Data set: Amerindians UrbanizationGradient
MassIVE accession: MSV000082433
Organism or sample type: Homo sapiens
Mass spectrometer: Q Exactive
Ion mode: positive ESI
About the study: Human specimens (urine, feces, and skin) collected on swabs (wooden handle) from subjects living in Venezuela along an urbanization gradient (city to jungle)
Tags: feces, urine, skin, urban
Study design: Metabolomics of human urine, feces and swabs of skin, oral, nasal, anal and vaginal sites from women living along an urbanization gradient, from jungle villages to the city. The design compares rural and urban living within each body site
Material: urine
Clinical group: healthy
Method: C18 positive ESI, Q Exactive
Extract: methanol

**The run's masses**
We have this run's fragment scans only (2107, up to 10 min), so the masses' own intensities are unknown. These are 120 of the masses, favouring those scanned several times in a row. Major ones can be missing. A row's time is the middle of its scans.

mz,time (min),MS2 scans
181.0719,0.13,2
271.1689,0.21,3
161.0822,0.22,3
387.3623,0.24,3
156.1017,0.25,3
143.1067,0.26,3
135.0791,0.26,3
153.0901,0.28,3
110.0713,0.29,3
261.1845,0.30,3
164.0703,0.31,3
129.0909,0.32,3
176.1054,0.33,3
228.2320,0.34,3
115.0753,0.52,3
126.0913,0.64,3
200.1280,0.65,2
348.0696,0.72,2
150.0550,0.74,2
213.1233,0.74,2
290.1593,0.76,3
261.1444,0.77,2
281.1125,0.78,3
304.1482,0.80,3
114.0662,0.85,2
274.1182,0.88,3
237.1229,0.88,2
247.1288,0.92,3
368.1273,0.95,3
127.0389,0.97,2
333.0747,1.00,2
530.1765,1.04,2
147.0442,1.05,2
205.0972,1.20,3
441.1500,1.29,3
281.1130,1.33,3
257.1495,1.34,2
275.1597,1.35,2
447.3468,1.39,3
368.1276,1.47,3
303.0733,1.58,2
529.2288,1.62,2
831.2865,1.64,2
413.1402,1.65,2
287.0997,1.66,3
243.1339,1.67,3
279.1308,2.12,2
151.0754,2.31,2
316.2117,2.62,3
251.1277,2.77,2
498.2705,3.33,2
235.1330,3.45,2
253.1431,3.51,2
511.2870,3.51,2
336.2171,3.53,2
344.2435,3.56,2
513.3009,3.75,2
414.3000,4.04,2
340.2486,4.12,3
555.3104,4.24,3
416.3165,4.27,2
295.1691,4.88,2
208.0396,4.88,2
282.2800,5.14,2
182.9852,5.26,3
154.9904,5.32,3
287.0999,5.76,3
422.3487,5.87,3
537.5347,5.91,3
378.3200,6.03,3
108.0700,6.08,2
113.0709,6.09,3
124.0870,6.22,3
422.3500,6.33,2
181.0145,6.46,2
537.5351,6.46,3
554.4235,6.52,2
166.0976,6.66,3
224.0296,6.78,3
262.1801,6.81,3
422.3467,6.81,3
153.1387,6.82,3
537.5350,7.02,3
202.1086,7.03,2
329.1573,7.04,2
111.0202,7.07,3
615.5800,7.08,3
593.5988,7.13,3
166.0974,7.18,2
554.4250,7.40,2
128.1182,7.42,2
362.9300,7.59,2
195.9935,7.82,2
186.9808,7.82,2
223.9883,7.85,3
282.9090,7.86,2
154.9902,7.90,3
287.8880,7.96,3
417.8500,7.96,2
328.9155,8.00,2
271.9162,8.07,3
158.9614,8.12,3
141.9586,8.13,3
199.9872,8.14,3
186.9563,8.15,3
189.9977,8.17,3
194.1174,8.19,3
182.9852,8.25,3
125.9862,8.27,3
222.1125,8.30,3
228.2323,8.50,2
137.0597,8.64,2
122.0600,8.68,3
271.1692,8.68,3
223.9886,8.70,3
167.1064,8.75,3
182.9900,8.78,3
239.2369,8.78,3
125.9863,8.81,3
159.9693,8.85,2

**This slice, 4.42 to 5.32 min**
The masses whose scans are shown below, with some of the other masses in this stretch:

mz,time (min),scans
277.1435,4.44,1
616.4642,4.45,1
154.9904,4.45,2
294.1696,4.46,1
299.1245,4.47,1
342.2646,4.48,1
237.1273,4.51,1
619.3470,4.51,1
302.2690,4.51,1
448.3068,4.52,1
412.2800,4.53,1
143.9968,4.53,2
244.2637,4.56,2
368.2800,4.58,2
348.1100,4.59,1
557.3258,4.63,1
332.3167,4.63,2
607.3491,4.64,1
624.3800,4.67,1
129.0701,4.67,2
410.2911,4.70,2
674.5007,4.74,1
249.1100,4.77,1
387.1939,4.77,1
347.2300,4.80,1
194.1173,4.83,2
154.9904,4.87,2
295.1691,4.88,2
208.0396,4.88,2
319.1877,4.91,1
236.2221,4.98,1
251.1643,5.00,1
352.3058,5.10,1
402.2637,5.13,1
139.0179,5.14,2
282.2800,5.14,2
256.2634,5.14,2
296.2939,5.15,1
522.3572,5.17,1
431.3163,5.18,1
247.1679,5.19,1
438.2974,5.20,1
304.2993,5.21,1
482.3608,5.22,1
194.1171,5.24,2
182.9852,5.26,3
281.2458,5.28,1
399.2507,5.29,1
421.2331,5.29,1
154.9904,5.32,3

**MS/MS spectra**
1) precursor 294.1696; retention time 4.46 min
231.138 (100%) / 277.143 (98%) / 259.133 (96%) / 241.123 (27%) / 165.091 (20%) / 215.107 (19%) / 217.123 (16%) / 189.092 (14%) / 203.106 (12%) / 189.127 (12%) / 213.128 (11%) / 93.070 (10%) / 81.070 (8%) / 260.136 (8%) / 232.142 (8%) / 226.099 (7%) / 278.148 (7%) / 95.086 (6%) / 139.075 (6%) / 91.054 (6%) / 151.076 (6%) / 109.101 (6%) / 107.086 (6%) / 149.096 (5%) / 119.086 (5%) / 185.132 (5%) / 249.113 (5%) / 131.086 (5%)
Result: Likely formula C16H20O4 ([M+NH4]+, ion C16H24NO4+). Confidence 0.97.
Peaks: 81.070 = C6H9+; 91.054 = C7H7+; 93.070 = C7H9+; 95.086 = C7H11+; 107.086 = C8H11+; 109.101 = C8H13+; 119.086 = C9H11+; 131.086 = C10H11+; 139.075 = C8H11O2+; 149.096 = C10H13O+; 151.076 = C9H11O2+; 165.091 = C10H13O2+; 185.132 = C14H17+; 189.092 = C12H13O2+; 189.127 = C13H17O+; 203.106 = C13H15O2+; 213.128 = C15H17O+; 215.107 = C14H15O2+; 217.123 = C14H17O2+; 231.138 = C15H19O2+; 241.123 = C16H17O2+; 249.113 = C14H17O4+; 259.133 = C16H19O3+; 277.143 = C16H21O4+
Structure candidates for C16H20O4 [M+NH4]+, most likely first: CC1=C(C)C(=O)C(CCC2(C)CCC(=O)O2)=C(C)C1=O, p=0.24; CC(=CCC1=C(C)C(=O)C(C)=C(C)C1=O)CCC(=O)O, p=0.16; none of these, p=0.60

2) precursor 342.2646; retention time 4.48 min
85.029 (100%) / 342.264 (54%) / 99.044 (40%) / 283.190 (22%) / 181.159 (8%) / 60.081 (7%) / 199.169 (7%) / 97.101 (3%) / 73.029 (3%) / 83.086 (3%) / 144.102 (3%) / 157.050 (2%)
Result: CAR 12:1, C19H35NO4, [M+H]+; acylcarnitine by its class-specific fragments.
Peaks: 60.081 = C3H10N+; 85.029 = C4H5O2+; 99.044 = C5H7O2+; 181.159 = C12H21O+; 199.169 = C12H23O2+; 283.190 = C16H27O4+; 342.264 = C19H36NO4+ precursor

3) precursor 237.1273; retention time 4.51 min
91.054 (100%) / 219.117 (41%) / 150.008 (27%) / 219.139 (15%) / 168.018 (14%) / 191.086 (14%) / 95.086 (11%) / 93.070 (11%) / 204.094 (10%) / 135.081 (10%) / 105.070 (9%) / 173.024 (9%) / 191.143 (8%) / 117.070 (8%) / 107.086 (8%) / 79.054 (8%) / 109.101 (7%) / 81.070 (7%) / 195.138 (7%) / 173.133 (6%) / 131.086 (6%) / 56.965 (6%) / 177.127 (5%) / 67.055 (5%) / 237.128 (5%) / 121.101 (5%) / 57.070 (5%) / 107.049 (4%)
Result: Ion formula C17H17O+; adduct and structure open. Confidence 1.00.
Peaks: 57.070 = C4H9+; 67.055 = C5H7+; 79.054 = C6H7+; 81.070 = C6H9+; 91.054 = C7H7+; 93.070 = C7H9+; 95.086 = C7H11+; 105.070 = C8H9+; 107.049 = C7H7O+; 107.086 = C8H11+; 117.070 = C9H9+; 121.101 = C9H13+; 131.086 = C10H11+; 135.081 = C9H11O+; 191.086 = C15H11+; 204.094 = C16H12+•; 219.117 = C17H15+; 237.128 = C17H17O+ precursor

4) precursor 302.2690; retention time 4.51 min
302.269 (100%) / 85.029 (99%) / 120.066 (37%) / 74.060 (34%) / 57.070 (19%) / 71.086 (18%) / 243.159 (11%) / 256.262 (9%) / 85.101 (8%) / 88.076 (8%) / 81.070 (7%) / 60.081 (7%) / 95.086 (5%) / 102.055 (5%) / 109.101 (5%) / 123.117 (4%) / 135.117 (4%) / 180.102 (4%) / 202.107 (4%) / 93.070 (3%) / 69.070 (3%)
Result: Best ion formula, uncertain: C17H36NO3+. Confidence 0.70.
Peaks: 57.070 = C4H9+; 60.081 = C3H10N+; 71.086 = C5H11+; 74.060 = C3H8NO+; 81.070 = C6H9+; 85.029 = C4H5O2+; 85.101 = C6H13+; 88.076 = C4H10NO+; 95.086 = C7H11+; 102.055 = C4H8NO2+; 109.101 = C8H13+; 120.066 = C4H10NO3+; 123.117 = C9H15+; 256.262 = C16H34NO+; 302.269 = C17H36NO3+ precursor

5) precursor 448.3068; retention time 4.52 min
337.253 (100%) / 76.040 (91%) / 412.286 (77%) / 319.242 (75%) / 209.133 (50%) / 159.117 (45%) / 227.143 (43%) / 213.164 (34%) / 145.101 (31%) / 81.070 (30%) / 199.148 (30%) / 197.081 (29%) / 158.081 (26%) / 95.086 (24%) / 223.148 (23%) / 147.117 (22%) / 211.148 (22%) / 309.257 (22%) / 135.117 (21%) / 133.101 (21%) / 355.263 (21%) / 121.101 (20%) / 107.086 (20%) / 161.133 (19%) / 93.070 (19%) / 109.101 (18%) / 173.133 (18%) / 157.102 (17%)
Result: Level 2: glycocholic acid | C26H43NO6 | [M+H-H2O]+ | CC(CCC(O)=NCC(=O)O)C1CCC2C3C(O)CC4CC(O)CCC4(C)C3CC(O)C12C The spectrum does not separate it from glycohyocholic acid (CC(CCC(=O)NCC(=O)O)C1CCC2C3C(O)C(O)C4CC(O)CCC4(C)C3CCC12C). Compound class: Steroids and steroid derivatives.
Peaks: 76.040 = C2H6NO2+; 81.070 = C6H9+; 93.070 = C7H9+; 95.086 = C7H11+; 107.086 = C8H11+; 109.101 = C8H13+; 121.101 = C9H13+; 133.101 = C10H13+; 135.117 = C10H15+; 145.101 = C11H13+; 157.102 = C12H13+; 158.081 = C7H12NO3+; 159.117 = C12H15+; 161.133 = C12H17+; 173.133 = C13H17+; 199.148 = C15H19+; 209.133 = C16H17+; 211.148 = C16H19+; 213.164 = C16H21+; 223.148 = C17H19+; 227.143 = C16H19O+; 309.257 = C23H33+; 319.242 = C24H31+; 337.253 = C24H33O+; 355.263 = C24H35O2+; 412.286 = C26H38NO3+

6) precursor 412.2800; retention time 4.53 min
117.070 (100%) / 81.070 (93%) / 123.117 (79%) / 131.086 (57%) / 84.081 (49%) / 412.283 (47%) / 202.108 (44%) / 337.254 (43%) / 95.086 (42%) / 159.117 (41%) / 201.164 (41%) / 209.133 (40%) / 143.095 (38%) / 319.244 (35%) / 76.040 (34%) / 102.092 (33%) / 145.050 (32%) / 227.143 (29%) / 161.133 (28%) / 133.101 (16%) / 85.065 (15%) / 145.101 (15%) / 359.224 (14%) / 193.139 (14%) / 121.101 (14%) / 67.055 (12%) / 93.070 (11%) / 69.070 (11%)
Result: Tentative formulas, best first: C21H38N3O5+ 0.29. By mass alone: 161.133 C12H17+, 159.117 C12H15+, 145.101 C11H13+, 133.101 C10H13+, 131.086 C10H11+, 123.117 C9H15+, 121.101 C9H13+, 117.070 C9H9+, 102.092 C5H12NO+, 95.086 C7H11+, 93.070 C7H9+, 85.065 C5H9O+, 84.081 C5H10N+, 81.070 C6H9+, 76.040 C2H6NO2+, 69.070 C5H9+, 67.055 C5H7+. Commonly read as 84.081 (lysine or pipecolate immonium), though other structures fit.

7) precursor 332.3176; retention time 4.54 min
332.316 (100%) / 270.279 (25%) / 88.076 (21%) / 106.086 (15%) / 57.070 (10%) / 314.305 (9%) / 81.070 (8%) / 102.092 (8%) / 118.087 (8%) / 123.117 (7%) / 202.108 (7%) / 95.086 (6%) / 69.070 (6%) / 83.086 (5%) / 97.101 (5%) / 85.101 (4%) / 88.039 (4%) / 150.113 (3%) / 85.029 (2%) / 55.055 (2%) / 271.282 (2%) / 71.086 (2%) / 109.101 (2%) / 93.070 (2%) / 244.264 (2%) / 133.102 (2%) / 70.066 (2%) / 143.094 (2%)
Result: Best ion formula, uncertain: C19H42NO3+. This scan alone may not settle the call. Confidence 0.85.
Peaks: 55.055 = C4H7+; 57.070 = C4H9+; 69.070 = C5H9+; 71.086 = C5H11+; 81.070 = C6H9+; 83.086 = C6H11+; 85.029 = C4H5O2+; 85.101 = C6H13+; 93.070 = C7H9+; 95.086 = C7H11+; 97.101 = C7H13+; 109.101 = C8H13+; 123.117 = C9H15+; 133.102 = C10H13+; 150.113 = C6H16NO3+; 244.264 = C15H34NO+; 270.279 = C17H36NO+; 314.305 = C19H40NO2+; 332.316 = C19H42NO3+ precursor

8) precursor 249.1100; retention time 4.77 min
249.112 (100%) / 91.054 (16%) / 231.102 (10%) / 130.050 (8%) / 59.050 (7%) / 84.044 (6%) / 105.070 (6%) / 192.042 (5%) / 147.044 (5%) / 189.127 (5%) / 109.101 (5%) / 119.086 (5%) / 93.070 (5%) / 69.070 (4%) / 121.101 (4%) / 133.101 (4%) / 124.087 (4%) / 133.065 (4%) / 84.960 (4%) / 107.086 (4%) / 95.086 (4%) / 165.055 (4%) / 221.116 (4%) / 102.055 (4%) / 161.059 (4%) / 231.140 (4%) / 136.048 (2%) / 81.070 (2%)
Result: Losses from the precursor: CO to 221.116. By mass alone: 133.101 C10H13+, 130.050 C5H8NO3+, 124.087 C6H10N3+, 121.101 C9H13+, 119.086 C9H11+, 109.101 C8H13+, 107.086 C8H11+, 105.070 C8H9+, 102.055 C4H8NO2+, 95.086 C7H11+, 93.070 C7H9+, 91.054 C7H7+, 84.044 C4H6NO+, 81.070 C6H9+, 69.070 C5H9+, 59.050 C3H7O+. Commonly read as 91.054 (benzyl or tropylium), 84.044 (glutamate or glutamine fragment), though other structures fit.

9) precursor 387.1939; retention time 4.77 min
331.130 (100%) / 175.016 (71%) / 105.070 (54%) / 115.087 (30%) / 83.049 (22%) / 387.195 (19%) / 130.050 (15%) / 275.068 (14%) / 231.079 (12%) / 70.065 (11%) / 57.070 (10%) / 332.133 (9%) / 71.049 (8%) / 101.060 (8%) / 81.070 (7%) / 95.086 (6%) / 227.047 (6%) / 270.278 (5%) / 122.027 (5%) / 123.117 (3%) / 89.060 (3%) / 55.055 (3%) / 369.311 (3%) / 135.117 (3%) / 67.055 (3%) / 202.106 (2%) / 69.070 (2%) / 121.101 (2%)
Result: Losses from the precursor: C4H8 to 331.130. By mass alone: 130.050 C5H8NO3+, 115.087 C5H11N2O+, 105.070 C8H9+, 95.086 C7H11+, 83.049 C5H7O+, 81.070 C6H9+, 71.049 C4H7O+, 70.065 C4H8N+, 57.070 C4H9+.

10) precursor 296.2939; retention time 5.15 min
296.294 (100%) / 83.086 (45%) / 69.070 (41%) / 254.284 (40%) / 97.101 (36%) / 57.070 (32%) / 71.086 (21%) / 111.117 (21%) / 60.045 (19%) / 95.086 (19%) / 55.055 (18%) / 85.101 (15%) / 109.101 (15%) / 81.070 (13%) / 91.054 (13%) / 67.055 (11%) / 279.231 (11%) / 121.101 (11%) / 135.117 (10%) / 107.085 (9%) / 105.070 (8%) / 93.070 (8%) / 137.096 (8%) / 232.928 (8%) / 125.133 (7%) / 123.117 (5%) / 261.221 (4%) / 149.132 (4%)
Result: Ion formula C19H38NO+; adduct and structure open. Confidence 0.98.
Peaks: 55.055 = C4H7+; 57.070 = C4H9+; 60.045 = C2H6NO+; 67.055 = C5H7+; 69.070 = C5H9+; 71.086 = C5H11+; 81.070 = C6H9+; 83.086 = C6H11+; 85.101 = C6H13+; 91.054 = C7H7+; 93.070 = C7H9+; 95.086 = C7H11+; 97.101 = C7H13+; 105.070 = C8H9+; 107.085 = C8H11+; 109.101 = C8H13+; 111.117 = C8H15+; 121.101 = C9H13+; 123.117 = C9H15+; 125.133 = C9H17+; 135.117 = C10H15+; 137.096 = C9H13O+; 149.132 = C11H17+; 254.284 = C17H36N+; 296.294 = C19H38NO+ precursor

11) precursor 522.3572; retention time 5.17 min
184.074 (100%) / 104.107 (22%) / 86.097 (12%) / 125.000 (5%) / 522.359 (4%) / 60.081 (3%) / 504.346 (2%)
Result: Fragments are those of a lysophosphatidylcholine. Mass fits LPC 18:1, C26H52NO7P, as [M+H]+. The chain is known only by its carbons and double bonds.
Peaks: 86.097 = C5H12N+; 104.107 = C5H14NO+; 125.000 = C2H6O4P+; 184.074 = C5H15NO4P+; 522.359 = C26H53NO7P+ precursor

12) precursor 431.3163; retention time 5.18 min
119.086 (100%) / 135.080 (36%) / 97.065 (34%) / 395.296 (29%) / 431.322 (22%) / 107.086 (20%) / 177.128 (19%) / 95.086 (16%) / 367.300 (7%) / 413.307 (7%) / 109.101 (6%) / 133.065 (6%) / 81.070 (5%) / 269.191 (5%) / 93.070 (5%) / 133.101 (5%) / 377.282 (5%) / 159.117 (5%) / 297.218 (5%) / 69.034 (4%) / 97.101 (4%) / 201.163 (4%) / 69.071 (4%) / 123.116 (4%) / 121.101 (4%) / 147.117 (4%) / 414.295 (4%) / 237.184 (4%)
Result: Ion formula C27H43O4+; adduct and structure open. Confidence 0.98. Class: Steroids and steroid derivatives.
Peaks: 69.034 = C4H5O+; 69.071 = C5H9+; 81.070 = C6H9+; 93.070 = C7H9+; 95.086 = C7H11+; 97.065 = C6H9O+; 97.101 = C7H13+; 107.086 = C8H11+; 109.101 = C8H13+; 119.086 = C9H11+; 133.065 = C9H9O+; 133.101 = C10H13+; 135.080 = C9H11O+; 159.117 = C12H15+; 177.128 = C12H17O+; 201.163 = C15H21+; 269.191 = C19H25O+; 367.300 = C26H39O+; 377.282 = C27H37O+; 395.296 = C27H39O2+; 413.307 = C27H41O3+

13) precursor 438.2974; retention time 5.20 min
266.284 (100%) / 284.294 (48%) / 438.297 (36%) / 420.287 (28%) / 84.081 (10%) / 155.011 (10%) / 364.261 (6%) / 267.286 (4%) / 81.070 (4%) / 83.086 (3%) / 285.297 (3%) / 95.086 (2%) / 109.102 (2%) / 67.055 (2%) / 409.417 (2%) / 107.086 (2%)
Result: C21H44NO6P, seen as [M+H]+: LPE O-16:1. (ether lysophosphatidylethanolamine).
Peaks: 81.070 = C6H9+; 83.086 = C6H11+; 84.081 = C5H10N+; 95.086 = C7H11+; 155.011 = C3H8O5P+; 266.284 = C18H36N+; 284.294 = C18H38NO+; 364.261 = C18H39NO4P+; 420.287 = C21H43NO5P+; 438.297 = C21H45NO6P+ precursor

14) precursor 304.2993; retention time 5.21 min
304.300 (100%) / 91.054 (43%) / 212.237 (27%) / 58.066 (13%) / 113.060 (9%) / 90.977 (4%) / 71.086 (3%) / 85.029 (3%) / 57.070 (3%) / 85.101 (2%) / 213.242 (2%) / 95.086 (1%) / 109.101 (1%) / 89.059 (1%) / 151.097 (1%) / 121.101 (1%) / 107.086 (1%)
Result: Benzododecinium, CCCCCCCCCCCC[N+](C)(C)Cc1ccccc1 or a close isomer (C21H38N, [M]+). Confidence 0.92.
Peaks: 57.070 = C4H9+; 58.066 = C3H8N+; 71.086 = C5H11+; 91.054 = C7H7+; 212.237 = C14H30N+; 304.300 = C21H38N+ precursor

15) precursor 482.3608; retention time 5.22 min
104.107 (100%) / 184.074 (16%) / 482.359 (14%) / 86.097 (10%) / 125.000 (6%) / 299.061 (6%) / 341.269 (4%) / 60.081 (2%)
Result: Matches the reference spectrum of LPC O-16:0: C24H52NO6P, ion [M+H]+. Belongs to ether lysophosphatidylcholine.
Peaks: 60.081 = C3H10N+; 86.097 = C5H12N+; 104.107 = C5H14NO+; 125.000 = C2H6O4P+; 184.074 = C5H15NO4P+; 482.359 = C24H53NO6P+ precursor

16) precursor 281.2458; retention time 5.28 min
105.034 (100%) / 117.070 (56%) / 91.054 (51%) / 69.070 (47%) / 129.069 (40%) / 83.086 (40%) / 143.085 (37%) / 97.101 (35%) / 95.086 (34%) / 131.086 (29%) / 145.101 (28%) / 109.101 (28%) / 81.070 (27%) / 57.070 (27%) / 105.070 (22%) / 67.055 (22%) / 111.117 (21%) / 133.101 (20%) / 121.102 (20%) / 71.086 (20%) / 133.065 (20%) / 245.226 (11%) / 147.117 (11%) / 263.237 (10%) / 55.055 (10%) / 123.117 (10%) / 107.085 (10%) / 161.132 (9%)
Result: Best ion formula, uncertain: C18H33O2+. This ion alone may not settle the call. Confidence 0.83.
Peaks: 55.055 = C4H7+; 57.070 = C4H9+; 67.055 = C5H7+; 69.070 = C5H9+; 71.086 = C5H11+; 81.070 = C6H9+; 83.086 = C6H11+; 91.054 = C7H7+; 95.086 = C7H11+; 97.101 = C7H13+; 105.070 = C8H9+; 107.085 = C8H11+; 109.101 = C8H13+; 111.117 = C8H15+; 117.070 = C9H9+; 121.102 = C9H13+; 123.117 = C9H15+; 131.086 = C10H11+; 133.101 = C10H13+; 145.101 = C11H13+; 147.117 = C11H15+; 245.226 = C18H29+; 263.237 = C18H31O+

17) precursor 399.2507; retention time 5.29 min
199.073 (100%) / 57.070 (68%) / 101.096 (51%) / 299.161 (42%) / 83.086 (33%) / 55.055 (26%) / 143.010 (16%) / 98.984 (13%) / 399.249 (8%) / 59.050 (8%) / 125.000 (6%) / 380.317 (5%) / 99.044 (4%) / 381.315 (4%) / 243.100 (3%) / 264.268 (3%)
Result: C18H39O7P, seen as [M+H]+; assigned to Tri(butoxyethyl)phosphate, CCCCOCCOP(=O)(OCCOCCCC)OCCOCCCC. Confidence 0.97. Class: Organic phosphoric acids and derivatives.
Peaks: 55.055 = C4H7+; 57.070 = C4H9+; 59.050 = C3H7O+; 83.086 = C6H11+; 98.984 = H4O4P+; 99.044 = C5H7O2+; 101.096 = C6H13O+; 125.000 = C2H6O4P+; 143.010 = C2H8O5P+; 199.073 = C6H16O5P+; 299.161 = C12H28O6P+; 399.249 = C18H40O7P+ precursor
Structure candidates for C18H39O7P [M+H]+, most likely first: Tri(butoxyethyl)phosphate, CCCCOCCOP(=O)(OCCOCCCC)OCCOCCCC, p=0.97; none of these, p=0.03

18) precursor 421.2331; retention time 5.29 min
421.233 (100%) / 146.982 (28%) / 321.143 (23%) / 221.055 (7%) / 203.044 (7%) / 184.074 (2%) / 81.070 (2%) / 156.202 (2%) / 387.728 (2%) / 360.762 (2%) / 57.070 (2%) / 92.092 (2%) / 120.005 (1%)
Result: Comes out with scan 17, and together they fit one molecule, C18H39O7P, as [M+H]+ there and [M+Na]+ here. The ion is then C18H39NaO7P+.
Peaks: 57.070 = C4H9+; 81.070 = C6H9+; 146.982 = C2H5NaO4P+; 203.044 = C6H13NaO4P+; 221.055 = C6H15NaO5P+; 321.143 = C12H27NaO6P+; 421.233 = C18H39NaO7P+ precursor
Structure candidates for C18H39O7P [M+Na]+, most likely first: Tri(butoxyethyl)phosphate, CCCCOCCOP(=O)(OCCOCCCC)OCCOCCCC, p=0.17; none of these, p=0.83

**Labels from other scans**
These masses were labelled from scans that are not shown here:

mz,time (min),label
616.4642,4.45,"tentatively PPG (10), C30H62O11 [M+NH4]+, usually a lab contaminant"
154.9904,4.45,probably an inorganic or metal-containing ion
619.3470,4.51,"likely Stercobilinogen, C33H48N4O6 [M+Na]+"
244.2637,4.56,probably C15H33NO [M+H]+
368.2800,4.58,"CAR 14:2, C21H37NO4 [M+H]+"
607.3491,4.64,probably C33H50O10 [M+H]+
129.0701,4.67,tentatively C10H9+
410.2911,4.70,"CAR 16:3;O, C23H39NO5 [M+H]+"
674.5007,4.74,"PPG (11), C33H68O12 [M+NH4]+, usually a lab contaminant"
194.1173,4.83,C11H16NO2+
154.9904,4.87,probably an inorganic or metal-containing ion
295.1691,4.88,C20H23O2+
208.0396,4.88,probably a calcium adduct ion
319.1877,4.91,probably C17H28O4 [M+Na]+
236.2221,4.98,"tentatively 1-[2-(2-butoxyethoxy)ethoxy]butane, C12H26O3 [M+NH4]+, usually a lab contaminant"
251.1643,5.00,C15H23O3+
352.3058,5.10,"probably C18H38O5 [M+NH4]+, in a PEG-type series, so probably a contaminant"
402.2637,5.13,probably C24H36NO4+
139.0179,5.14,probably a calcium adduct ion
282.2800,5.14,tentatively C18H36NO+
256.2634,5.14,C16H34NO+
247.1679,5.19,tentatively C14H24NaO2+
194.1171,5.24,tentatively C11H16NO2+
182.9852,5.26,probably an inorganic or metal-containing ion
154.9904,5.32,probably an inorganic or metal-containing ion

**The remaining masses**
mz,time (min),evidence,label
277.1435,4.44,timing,probably [M+H]+ of the molecule that gives 294.1696 (C16H20O4)
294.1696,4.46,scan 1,probably C16H20O4 [M+NH4]+
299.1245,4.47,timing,probably [M+Na]+ of the molecule that gives 294.1696 (C16H20O4)
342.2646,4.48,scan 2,"CAR 12:1, C19H35NO4 [M+H]+"
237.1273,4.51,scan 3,C17H17O+
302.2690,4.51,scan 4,tentatively C17H36NO3+
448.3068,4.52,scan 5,"putatively glycocholic acid or an isomer, C26H43NO6 [M+H-H2O]+"
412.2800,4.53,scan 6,unknown
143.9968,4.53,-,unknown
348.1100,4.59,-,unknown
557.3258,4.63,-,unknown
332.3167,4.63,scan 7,tentatively C19H42NO3+
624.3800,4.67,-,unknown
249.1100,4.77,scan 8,unknown
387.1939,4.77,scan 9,unknown
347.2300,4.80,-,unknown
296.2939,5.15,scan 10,C19H38NO+
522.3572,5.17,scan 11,"LPC 18:1, C26H52NO7P [M+H]+"
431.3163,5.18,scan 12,C27H43O4+
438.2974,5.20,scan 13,"putatively LPE O-16:1, C21H44NO6P [M+H]+"
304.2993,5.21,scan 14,"Benzododecinium or an isomer, C21H38N [M]+, usually a lab contaminant"
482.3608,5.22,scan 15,"putatively LPC O-16:0, C24H52NO6P [M+H]+"
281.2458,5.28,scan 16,tentatively C18H33O2+
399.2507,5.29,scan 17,"Tri(butoxyethyl)phosphate, C18H39O7P [M+H]+, usually a lab contaminant"
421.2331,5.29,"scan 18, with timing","probably [M+Na]+ of the molecule that gives 399.2507 (Tri(butoxyethyl)phosphate), usually a lab contaminant"

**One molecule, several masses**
- At 4.46 min, 3 masses probably come from one molecule, C16H20O4: 294.1696 [M+NH4]+, 277.1435 [M+H]+ and 299.1245 [M+Na]+.
- At 5.29 min, 2 masses probably come from one molecule, Tri(butoxyethyl)phosphate (C18H39O7P), usually a lab contaminant: 399.2507 [M+H]+ and 421.2331 [M+Na]+.